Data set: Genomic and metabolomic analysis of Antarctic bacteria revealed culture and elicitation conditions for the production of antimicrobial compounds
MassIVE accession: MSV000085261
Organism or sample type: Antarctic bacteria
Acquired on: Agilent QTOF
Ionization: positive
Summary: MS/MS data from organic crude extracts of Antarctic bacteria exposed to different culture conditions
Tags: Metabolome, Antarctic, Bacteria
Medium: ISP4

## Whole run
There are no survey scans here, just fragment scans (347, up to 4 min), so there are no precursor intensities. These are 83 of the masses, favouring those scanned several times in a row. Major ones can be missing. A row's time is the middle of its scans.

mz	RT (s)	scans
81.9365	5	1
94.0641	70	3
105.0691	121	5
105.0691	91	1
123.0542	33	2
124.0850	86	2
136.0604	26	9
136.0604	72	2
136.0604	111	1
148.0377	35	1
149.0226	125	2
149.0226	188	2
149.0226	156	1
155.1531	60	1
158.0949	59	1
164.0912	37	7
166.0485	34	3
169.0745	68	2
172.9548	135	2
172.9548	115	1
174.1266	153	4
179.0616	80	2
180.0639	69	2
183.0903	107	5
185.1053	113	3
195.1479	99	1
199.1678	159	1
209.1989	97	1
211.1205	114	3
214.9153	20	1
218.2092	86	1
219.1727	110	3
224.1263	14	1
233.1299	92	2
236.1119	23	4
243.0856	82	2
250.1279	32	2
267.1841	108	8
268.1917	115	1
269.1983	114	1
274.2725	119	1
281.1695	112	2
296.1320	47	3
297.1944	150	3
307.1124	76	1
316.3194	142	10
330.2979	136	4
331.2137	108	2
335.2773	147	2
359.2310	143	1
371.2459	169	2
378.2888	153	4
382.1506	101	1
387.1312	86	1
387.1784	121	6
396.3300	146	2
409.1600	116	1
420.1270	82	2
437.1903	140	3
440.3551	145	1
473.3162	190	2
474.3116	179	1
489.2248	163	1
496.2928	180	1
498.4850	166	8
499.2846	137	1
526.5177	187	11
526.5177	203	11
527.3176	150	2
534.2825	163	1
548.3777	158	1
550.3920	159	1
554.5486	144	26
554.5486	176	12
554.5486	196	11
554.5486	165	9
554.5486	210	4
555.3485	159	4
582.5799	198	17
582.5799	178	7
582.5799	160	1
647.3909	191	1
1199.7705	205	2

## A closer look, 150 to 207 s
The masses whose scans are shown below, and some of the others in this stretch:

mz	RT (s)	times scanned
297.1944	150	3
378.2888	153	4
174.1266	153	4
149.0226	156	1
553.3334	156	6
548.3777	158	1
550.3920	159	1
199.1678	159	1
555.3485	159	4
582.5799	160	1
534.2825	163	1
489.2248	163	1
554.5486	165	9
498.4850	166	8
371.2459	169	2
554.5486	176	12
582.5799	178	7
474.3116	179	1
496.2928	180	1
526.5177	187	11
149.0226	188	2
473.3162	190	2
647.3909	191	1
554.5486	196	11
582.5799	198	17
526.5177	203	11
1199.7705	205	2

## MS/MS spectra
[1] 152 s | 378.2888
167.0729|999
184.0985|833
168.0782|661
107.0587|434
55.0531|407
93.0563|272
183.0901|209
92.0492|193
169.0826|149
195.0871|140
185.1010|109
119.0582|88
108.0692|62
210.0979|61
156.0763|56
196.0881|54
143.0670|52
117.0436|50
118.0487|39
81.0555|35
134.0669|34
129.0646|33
Low-mass fragments fit 92.0492 C6H6N+, 55.0531 C4H7+. Formula: undetermined. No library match.

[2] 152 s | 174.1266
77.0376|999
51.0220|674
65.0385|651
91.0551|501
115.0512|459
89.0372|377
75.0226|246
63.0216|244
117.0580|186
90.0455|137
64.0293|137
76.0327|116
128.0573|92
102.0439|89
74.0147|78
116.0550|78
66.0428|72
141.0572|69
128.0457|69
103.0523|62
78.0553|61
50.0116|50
[M+H]+ of C12H15N; best candidate, uncertain: 2,2,4-Trimethyl-1,2-dihydroquinoline, CC1=CC(C)(C)Nc2ccccc21. Confidence 0.56.
Possible structures for C12H15N [M+H]+ (probability): 56% 2,2,4-Trimethyl-1,2-dihydroquinoline, CC1=CC(C)(C)Nc2ccccc21 | 44% not listed
Assigned peaks: m/z 51.0220 C4H3+ loss of C8H13N | m/z 63.0216 C5H3+ loss of C7H13N | m/z 65.0385 C5H5+ loss of C7H11N | m/z 77.0376 C6H5+ loss of C6H11N | m/z 89.0372 C7H5+ loss of C5H11N | m/z 91.0551 C7H7+ loss of C5H9N | m/z 103.0523 C8H7+ loss of C4H9N

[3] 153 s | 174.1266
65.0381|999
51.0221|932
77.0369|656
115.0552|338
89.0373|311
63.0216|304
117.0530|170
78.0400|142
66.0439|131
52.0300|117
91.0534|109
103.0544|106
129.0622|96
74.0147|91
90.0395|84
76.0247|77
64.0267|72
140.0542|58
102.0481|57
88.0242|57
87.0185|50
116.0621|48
Composition C12H16N+; not identified further. Confidence 1.00.
Assigned peaks: m/z 51.0221 C4H3+ loss of C8H13N | m/z 63.0216 C5H3+ loss of C7H13N | m/z 65.0381 C5H5+ loss of C7H11N | m/z 77.0369 C6H5+ loss of C6H11N | m/z 89.0373 C7H5+ loss of C5H11N | m/z 91.0534 C7H7+ loss of C5H9N | m/z 103.0544 C8H7+ loss of C4H9N | m/z 115.0552 C9H7+ loss of C3H9N

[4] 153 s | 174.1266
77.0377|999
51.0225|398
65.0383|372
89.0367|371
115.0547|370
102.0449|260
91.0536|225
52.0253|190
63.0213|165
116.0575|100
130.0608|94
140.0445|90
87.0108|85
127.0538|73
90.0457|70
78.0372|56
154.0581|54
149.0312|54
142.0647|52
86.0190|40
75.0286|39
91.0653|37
Composition C12H16N+; not identified further. Confidence 1.00.
Assigned peaks: m/z 51.0225 C4H3+ loss of C8H13N | m/z 63.0213 C5H3+ loss of C7H13N | m/z 65.0383 C5H5+ loss of C7H11N | m/z 77.0377 C6H5+ loss of C6H11N | m/z 89.0367 C7H5+ loss of C5H11N | m/z 91.0536 C7H7+ loss of C5H9N | m/z 115.0547 C9H7+ loss of C3H9N

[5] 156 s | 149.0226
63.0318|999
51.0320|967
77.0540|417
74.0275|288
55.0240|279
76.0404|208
Tentative composition C8H5O3+. Much of the strong signal is not assigned to this ion.

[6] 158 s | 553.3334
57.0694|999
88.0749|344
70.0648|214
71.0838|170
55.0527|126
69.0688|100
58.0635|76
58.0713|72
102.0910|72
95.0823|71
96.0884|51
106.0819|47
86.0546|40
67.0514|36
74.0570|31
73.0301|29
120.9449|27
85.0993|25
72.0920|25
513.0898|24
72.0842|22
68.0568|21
Low-mass fragments fit 88.0749 C4H10NO+, 71.0838 C5H11+, 70.0648 C4H8N+, 69.0688 C5H9+, 58.0635 C3H8N+, 57.0694 C4H9+, 55.0527 C4H7+. Often a marker: 70.0648 (proline immonium); isomers are possible. Formula: undetermined. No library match.

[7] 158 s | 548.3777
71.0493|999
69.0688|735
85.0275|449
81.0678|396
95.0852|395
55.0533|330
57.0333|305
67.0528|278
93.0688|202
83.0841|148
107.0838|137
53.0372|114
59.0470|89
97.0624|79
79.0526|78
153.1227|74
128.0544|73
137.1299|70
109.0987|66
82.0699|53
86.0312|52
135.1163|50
Likely formula C28H50O9 ([M+NH4]+, ion C28H54NO9+). Confidence 0.80.
Assigned peaks: m/z 53.0372 C4H5+ | m/z 55.0533 C4H7+ | m/z 57.0333 C3H5O+ | m/z 67.0528 C5H7+ | m/z 69.0688 C5H9+ | m/z 71.0493 C4H7O+ | m/z 79.0526 C6H7+ | m/z 83.0841 C6H11+ | m/z 85.0275 C4H5O2+ | m/z 93.0688 C7H9+ | m/z 95.0852 C7H11+ | m/z 107.0838 C8H11+ | m/z 135.1163 C10H15+

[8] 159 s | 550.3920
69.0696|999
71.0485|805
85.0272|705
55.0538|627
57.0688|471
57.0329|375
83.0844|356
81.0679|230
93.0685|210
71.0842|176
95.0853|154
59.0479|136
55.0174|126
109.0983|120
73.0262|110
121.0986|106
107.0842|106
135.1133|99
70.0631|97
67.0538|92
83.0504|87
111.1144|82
Tentatively CCCCCCCCC(CC(=O)O)OC(=O)CC(CCCCCCCC)OC1OC(C)C(O)C(O)C1O or a related isomer (C28H52O9, [M+NH4]+). Confidence 0.50.
Assigned peaks: m/z 55.0174 C3H3O+ | m/z 55.0538 C4H7+ | m/z 57.0329 C3H5O+ | m/z 57.0688 C4H9+ | m/z 59.0479 C3H7O+ | m/z 67.0538 C5H7+ | m/z 69.0696 C5H9+ | m/z 71.0485 C4H7O+ | m/z 71.0842 C5H11+ | m/z 83.0504 C5H7O+ | m/z 83.0844 C6H11+ | m/z 85.0272 C4H5O2+ | m/z 93.0685 C7H9+ | m/z 95.0853 C7H11+ | m/z 107.0842 C8H11+

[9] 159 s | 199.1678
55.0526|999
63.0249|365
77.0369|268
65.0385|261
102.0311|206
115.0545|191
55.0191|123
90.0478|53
Likely formula C12H22O2 ([M+H]+, ion C12H23O2+). Confidence 0.88.
Assigned peaks: m/z 55.0191 C3H3O+ loss of C9H20O | m/z 55.0526 C4H7+ loss of C8H16O2 | m/z 65.0385 C5H5+ | m/z 77.0369 C6H5+

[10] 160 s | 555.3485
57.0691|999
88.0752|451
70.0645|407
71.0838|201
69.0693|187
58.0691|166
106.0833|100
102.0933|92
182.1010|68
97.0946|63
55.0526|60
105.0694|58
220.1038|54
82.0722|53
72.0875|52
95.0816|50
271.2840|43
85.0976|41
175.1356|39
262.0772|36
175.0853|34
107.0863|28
Elutes with scan 8, and together they fit one molecule, C28H52O9, as [M+NH4]+ there and [M+Na]+ here. Without that clue: Low-mass fragments fit 88.0752 C4H10NO+, 71.0838 C5H11+, 70.0645 C4H8N+, 69.0693 C5H9+, 57.0691 C4H9+, 55.0526 C4H7+. Often a marker: 70.0645 (proline immonium); isomers are possible. Formula: undetermined. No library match.

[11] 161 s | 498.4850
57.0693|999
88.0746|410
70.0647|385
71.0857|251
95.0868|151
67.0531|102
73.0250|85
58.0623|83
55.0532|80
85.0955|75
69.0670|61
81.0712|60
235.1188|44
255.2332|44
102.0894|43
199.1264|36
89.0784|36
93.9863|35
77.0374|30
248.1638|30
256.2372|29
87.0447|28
Composition C31H64NO3+; not identified further. Confidence 0.93.
Assigned peaks: m/z 55.0532 C4H7+ | m/z 57.0693 C4H9+ | m/z 67.0531 C5H7+ | m/z 71.0857 C5H11+ | m/z 81.0712 C6H9+ | m/z 95.0868 C7H11+ | m/z 255.2332 C16H31O2+

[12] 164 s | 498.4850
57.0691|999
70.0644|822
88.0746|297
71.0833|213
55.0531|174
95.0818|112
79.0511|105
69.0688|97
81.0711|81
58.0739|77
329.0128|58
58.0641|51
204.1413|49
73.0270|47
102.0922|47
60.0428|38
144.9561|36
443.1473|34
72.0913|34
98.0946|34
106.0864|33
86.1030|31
Composition C31H64NO3+; not identified further. Confidence 0.93.
Assigned peaks: m/z 55.0531 C4H7+ | m/z 57.0691 C4H9+ | m/z 69.0688 C5H9+ | m/z 73.0270 C3H5O2+ | m/z 81.0711 C6H9+

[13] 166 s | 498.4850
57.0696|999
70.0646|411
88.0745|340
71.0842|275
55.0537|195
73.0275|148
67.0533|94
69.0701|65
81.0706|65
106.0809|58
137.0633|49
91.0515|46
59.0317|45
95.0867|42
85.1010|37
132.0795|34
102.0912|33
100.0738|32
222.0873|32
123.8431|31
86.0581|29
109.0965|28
Composition C31H64NO3+; not identified further. Confidence 0.93.
Assigned peaks: m/z 55.0537 C4H7+ | m/z 57.0696 C4H9+ | m/z 67.0533 C5H7+ | m/z 69.0701 C5H9+ | m/z 71.0842 C5H11+ | m/z 73.0275 C3H5O2+ | m/z 81.0706 C6H9+ | m/z 95.0867 C7H11+

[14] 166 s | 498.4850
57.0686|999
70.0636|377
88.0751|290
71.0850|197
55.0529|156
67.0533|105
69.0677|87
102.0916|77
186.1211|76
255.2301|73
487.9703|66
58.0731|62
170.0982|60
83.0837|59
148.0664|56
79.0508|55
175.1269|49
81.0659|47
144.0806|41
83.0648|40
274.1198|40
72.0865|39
Composition C31H64NO3+; not identified further. Confidence 0.93.
Assigned peaks: m/z 55.0529 C4H7+ | m/z 57.0686 C4H9+ | m/z 67.0533 C5H7+ | m/z 71.0850 C5H11+ | m/z 83.0837 C6H11+ | m/z 255.2301 C16H31O2+

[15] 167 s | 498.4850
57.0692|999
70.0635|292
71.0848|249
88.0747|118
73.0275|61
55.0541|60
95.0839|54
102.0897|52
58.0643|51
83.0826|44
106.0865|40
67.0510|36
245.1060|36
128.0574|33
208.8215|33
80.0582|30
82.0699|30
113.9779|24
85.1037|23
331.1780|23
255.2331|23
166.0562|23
Composition C31H64NO3+; not identified further. Confidence 0.93.
Assigned peaks: m/z 55.0541 C4H7+ | m/z 57.0692 C4H9+ | m/z 71.0848 C5H11+ | m/z 73.0275 C3H5O2+ | m/z 95.0839 C7H11+

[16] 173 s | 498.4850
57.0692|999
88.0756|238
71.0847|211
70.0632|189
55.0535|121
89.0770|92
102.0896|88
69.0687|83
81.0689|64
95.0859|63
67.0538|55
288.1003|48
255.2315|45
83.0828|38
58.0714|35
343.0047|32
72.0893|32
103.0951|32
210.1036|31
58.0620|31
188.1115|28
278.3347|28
Composition C31H64NO3+; not identified further. Confidence 0.93.
Assigned peaks: m/z 55.0535 C4H7+ | m/z 57.0692 C4H9+ | m/z 67.0538 C5H7+ | m/z 69.0687 C5H9+ | m/z 71.0847 C5H11+ | m/z 81.0689 C6H9+ | m/z 95.0859 C7H11+ | m/z 255.2315 C16H31O2+

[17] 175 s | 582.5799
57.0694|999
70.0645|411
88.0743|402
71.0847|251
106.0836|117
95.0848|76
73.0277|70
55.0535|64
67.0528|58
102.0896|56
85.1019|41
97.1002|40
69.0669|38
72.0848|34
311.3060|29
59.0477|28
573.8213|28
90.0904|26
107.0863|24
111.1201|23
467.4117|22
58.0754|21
Formula candidates: C37H76NO3+ 0.82. Top candidate: [M+H]+ of C37H75NO3. Under C37H76NO3+: assigned product ions: 102.0896 C5H12NO+, 95.0848 C7H11+, 88.0743 C4H10NO+, 85.1019 C6H13+, 73.0277 C3H5O2+, 71.0847 C5H11+, 70.0645 C4H8N+, 67.0528 C5H7+, 57.0694 C4H9+, 55.0535 C4H7+. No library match.

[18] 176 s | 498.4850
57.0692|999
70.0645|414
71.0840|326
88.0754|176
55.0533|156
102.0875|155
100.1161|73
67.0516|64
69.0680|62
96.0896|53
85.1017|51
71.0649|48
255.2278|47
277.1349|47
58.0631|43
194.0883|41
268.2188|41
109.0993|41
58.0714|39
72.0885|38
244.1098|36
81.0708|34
Composition C31H64NO3+; not identified further. Confidence 0.93.
Assigned peaks: m/z 55.0533 C4H7+ | m/z 57.0692 C4H9+ | m/z 69.0680 C5H9+ | m/z 71.0840 C5H11+ | m/z 85.1017 C6H13+ | m/z 109.0993 C8H13+

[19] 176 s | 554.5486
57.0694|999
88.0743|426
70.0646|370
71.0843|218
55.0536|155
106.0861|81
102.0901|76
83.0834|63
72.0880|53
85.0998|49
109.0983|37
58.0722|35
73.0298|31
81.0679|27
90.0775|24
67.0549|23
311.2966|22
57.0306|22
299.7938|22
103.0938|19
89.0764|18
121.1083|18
Tentative composition C35H72NO3+. Confidence 0.88.
Assigned peaks: m/z 55.0536 C4H7+ | m/z 57.0694 C4H9+ | m/z 71.0843 C5H11+ | m/z 85.0998 C6H13+

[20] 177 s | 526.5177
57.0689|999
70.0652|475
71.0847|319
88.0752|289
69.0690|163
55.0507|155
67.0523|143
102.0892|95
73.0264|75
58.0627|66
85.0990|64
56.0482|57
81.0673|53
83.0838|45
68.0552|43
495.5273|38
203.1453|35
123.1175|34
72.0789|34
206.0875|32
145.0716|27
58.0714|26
Composition C33H68NO3+; not identified further. Confidence 0.96.
Assigned peaks: m/z 57.0689 C4H9+ | m/z 69.0690 C5H9+ | m/z 71.0847 C5H11+ | m/z 83.0838 C6H11+

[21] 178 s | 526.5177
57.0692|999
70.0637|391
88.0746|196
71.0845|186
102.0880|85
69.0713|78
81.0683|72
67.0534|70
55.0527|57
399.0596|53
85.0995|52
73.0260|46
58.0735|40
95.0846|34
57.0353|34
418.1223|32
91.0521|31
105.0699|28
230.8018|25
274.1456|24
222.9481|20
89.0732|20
Composition C33H68NO3+; not identified further. Confidence 0.96.
Assigned peaks: m/z 55.0527 C4H7+ | m/z 57.0692 C4H9+ | m/z 67.0534 C5H7+ | m/z 71.0845 C5H11+ | m/z 81.0683 C6H9+ | m/z 85.0995 C6H13+

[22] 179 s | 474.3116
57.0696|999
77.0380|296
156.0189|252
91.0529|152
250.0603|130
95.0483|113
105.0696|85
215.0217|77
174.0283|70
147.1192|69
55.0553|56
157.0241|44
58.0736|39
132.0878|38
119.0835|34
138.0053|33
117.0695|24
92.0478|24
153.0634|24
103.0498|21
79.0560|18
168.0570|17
Tentative composition C28H45NO3P+. Confidence 0.79. Class: Benzene and substituted derivatives.
Possible structures for C28H44NO3P [M+H]+ (probability): 15% CC(C)(C)c1ccc(OP(N)(=O)Oc2ccc(C(C)(C)C)cc2C(C)(C)C)c(C(C)(C)C)c1 (in silico) | 85% not listed
Assigned peaks: m/z 55.0553 C4H7+ | m/z 57.0696 C4H9+ | m/z 77.0380 C6H5+ | m/z 91.0529 C7H7+ | m/z 105.0696 C8H9+ | m/z 250.0603 C12H13NO3P+

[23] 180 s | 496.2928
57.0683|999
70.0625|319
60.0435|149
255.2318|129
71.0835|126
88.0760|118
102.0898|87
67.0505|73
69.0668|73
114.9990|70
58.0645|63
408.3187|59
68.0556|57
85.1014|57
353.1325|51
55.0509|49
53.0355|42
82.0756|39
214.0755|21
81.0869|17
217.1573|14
Tentative composition C28H44NNaO3P+. This ion alone may not settle the call. Confidence 0.78.
Assigned peaks: m/z 57.0683 C4H9+ | m/z 58.0645 C3H8N+ | m/z 85.1014 C6H13+

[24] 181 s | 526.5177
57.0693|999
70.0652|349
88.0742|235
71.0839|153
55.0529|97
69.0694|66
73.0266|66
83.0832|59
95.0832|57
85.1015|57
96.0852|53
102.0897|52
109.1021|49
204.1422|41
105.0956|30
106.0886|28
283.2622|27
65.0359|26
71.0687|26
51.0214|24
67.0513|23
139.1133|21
Composition C33H68NO3+; not identified further. Confidence 0.96.
Assigned peaks: m/z 55.0529 C4H7+ | m/z 57.0693 C4H9+ | m/z 69.0694 C5H9+ | m/z 71.0839 C5H11+ | m/z 73.0266 C3H5O2+ | m/z 85.1015 C6H13+ | m/z 109.1021 C8H13+

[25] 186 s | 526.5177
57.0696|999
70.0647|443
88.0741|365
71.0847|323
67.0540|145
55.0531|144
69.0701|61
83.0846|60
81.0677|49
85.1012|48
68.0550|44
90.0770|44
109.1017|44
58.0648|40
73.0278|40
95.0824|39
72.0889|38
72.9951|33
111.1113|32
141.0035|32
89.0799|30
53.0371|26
Composition C33H68NO3+; not identified further. Confidence 0.96.
Assigned peaks: m/z 55.0531 C4H7+ | m/z 57.0696 C4H9+ | m/z 67.0540 C5H7+ | m/z 69.0701 C5H9+ | m/z 71.0847 C5H11+ | m/z 83.0846 C6H11+ | m/z 85.1012 C6H13+ | m/z 109.1017 C8H13+

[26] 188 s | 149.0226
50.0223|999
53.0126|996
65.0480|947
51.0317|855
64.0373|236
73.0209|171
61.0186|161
Tentative composition C8H5O3+. This scan alone may not settle the call. Much of the strong signal is not assigned to this ion.

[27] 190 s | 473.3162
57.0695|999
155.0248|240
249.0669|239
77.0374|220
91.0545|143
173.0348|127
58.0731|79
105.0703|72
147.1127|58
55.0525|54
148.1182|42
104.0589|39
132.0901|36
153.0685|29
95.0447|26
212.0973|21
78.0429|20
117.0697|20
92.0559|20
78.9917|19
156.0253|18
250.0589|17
Composition C29H46O3P+; not identified further. Confidence 0.98. Class: Benzene and substituted derivatives.
Assigned peaks: m/z 55.0525 C4H7+ | m/z 57.0695 C4H9+ | m/z 77.0374 C6H5+ | m/z 91.0545 C7H7+ | m/z 105.0703 C8H9+ | m/z 173.0348 C7H10O3P+

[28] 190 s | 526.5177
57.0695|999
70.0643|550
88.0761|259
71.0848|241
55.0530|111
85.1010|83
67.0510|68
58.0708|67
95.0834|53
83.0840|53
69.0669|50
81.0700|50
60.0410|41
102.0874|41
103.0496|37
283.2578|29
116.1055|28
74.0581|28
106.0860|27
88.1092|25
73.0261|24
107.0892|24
Composition C33H68NO3+; not identified further. Confidence 0.96.
Assigned peaks: m/z 55.0530 C4H7+ | m/z 57.0695 C4H9+ | m/z 71.0848 C5H11+ | m/z 81.0700 C6H9+ | m/z 83.0840 C6H11+ | m/z 85.1010 C6H13+

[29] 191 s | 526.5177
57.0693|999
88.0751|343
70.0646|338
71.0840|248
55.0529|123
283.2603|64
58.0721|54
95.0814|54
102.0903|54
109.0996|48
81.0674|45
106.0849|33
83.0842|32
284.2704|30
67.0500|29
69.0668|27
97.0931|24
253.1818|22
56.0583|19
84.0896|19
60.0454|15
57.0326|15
Composition C33H68NO3+; not identified further. Confidence 0.96.
Assigned peaks: m/z 55.0529 C4H7+ | m/z 57.0693 C4H9+ | m/z 71.0840 C5H11+ | m/z 109.0996 C8H13+ | m/z 283.2603 C18H35O2+

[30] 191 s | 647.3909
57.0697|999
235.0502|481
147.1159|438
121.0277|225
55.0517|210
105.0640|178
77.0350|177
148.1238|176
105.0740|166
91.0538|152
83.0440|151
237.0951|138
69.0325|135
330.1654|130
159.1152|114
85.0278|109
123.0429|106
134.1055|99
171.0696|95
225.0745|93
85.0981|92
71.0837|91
Low-mass fragments fit 105.0640 C3H9N2O2+, 71.0837 C5H11+, 57.0697 C4H9+. Formula: undetermined. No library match.

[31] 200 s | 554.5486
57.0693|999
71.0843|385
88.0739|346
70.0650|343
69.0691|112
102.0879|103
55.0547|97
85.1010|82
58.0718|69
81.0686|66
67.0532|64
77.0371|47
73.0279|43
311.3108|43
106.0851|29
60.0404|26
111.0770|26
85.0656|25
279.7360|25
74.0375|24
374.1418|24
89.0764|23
Tentative composition C35H72NO3+. Confidence 0.88.
Assigned peaks: m/z 55.0547 C4H7+ | m/z 57.0693 C4H9+ | m/z 67.0532 C5H7+ | m/z 69.0691 C5H9+ | m/z 71.0843 C5H11+ | m/z 73.0279 C3H5O2+ | m/z 77.0371 C6H5+ | m/z 81.0686 C6H9+ | m/z 85.1010 C6H13+

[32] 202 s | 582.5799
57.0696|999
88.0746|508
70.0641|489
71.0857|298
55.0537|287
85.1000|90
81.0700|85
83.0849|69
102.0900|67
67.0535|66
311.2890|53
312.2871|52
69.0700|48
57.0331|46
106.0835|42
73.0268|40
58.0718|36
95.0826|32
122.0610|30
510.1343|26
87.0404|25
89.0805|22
Formula candidates: C37H76NO3+ 0.80. Top candidate: [M+H]+ of C37H75NO3. Under C37H76NO3+: fragment formulas: 312.2871 C19H38NO2+, 102.0900 C5H12NO+, 88.0746 C4H10NO+, 85.1000 C6H13+, 83.0849 C6H11+, 81.0700 C6H9+, 71.0857 C5H11+, 70.0641 C4H8N+, 69.0700 C5H9+, 67.0535 C5H7+, 57.0696 C4H9+, 57.0331 C3H5O+, 55.0537 C4H7+. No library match.

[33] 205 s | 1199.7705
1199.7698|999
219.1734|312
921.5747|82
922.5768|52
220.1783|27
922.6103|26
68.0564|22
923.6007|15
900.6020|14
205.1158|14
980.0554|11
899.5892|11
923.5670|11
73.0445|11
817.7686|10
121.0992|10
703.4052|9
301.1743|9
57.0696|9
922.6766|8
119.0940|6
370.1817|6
Likely Antioxidant 1010, CC(C)(C)c1cc(CCC(=O)OCC(COC(=O)CCc2cc(C(C)(C)C)c(O)c(C(C)(C)C)c2)(COC(=O)CCc2cc(C(C)(C)C)c(O)c(C(C)(C)C)c2)COC(=O)CCc2cc(C(C)(C)C)c(O)c(C(C)(C)C)c2)cc(C(C)(C)C)c1O (C73H108O12, [M+Na]+). Confidence 0.89.
Possible structures for C73H108O12 [M+Na]+ (probability): 89% Antioxidant 1010, CC(C)(C)c1cc(CCC(=O)OCC(COC(=O)CCc2cc(C(C)(C)C)c(O)c(C(C)(C)C)c2)(COC(=O)CCc2cc(C(C)(C)C)c(O)c(C(C)(C)C)c2)COC(=O)CCc2cc(C(C)(C)C)c(O)c(C(C)(C)C)c2)cc(C(C)(C)C)c1O | 11% not listed

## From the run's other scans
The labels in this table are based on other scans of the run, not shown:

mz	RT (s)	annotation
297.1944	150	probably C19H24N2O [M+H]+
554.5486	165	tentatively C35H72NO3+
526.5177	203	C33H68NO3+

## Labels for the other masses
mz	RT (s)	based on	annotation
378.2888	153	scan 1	unknown
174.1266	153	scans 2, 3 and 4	tentatively 2,2,4-Trimethyl-1,2-dihydroquinoline, C12H15N [M+H]+, usually a lab contaminant
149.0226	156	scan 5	tentatively C8H5O3+ (the spectrum may be mixed)
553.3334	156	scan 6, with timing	probably [M+Na]+ of the molecule that gives 548.3777 (C28H50O9)
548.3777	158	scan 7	probably C28H50O9 [M+NH4]+
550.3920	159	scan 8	tentatively CCCCCCCCC(CC(=O)O)OC(=O)CC(CCCCCCCC)OC1OC(C)C(O)C(O)C1O or an isomer, C28H52O9 [M+NH4]+
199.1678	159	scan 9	probably C12H22O2 [M+H]+
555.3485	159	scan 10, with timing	probably [M+Na]+ of the molecule that gives 550.3920 (C28H52O9)
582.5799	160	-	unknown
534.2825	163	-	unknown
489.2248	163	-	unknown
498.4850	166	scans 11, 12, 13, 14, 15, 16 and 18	C31H64NO3+
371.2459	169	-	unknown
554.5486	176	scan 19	tentatively C35H72NO3+
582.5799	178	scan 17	unknown
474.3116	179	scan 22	tentatively C28H45NO3P+
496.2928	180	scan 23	tentatively C28H44NNaO3P+
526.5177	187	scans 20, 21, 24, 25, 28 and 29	C33H68NO3+
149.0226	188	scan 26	tentatively C8H5O3+ (the spectrum may be mixed)
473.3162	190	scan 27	C29H46O3P+
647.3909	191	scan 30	unknown
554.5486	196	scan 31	tentatively C35H72NO3+
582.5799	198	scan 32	unknown
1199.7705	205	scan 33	likely Antioxidant 1010, C73H108O12 [M+Na]+, usually a lab contaminant

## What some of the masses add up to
- At 158 s, 2 masses probably come from one molecule, C28H50O9: 548.3777 [M+NH4]+ and 553.3334 [M+Na]+.
- At 159 s, 2 masses probably come from one molecule, tentatively CCCCCCCCC(CC(=O)O)OC(=O)CC(CCCCCCCC)OC1OC(C)C(O)C(O)C1O or an isomer (C28H52O9): 550.3920 [M+NH4]+ and 555.3485 [M+Na]+.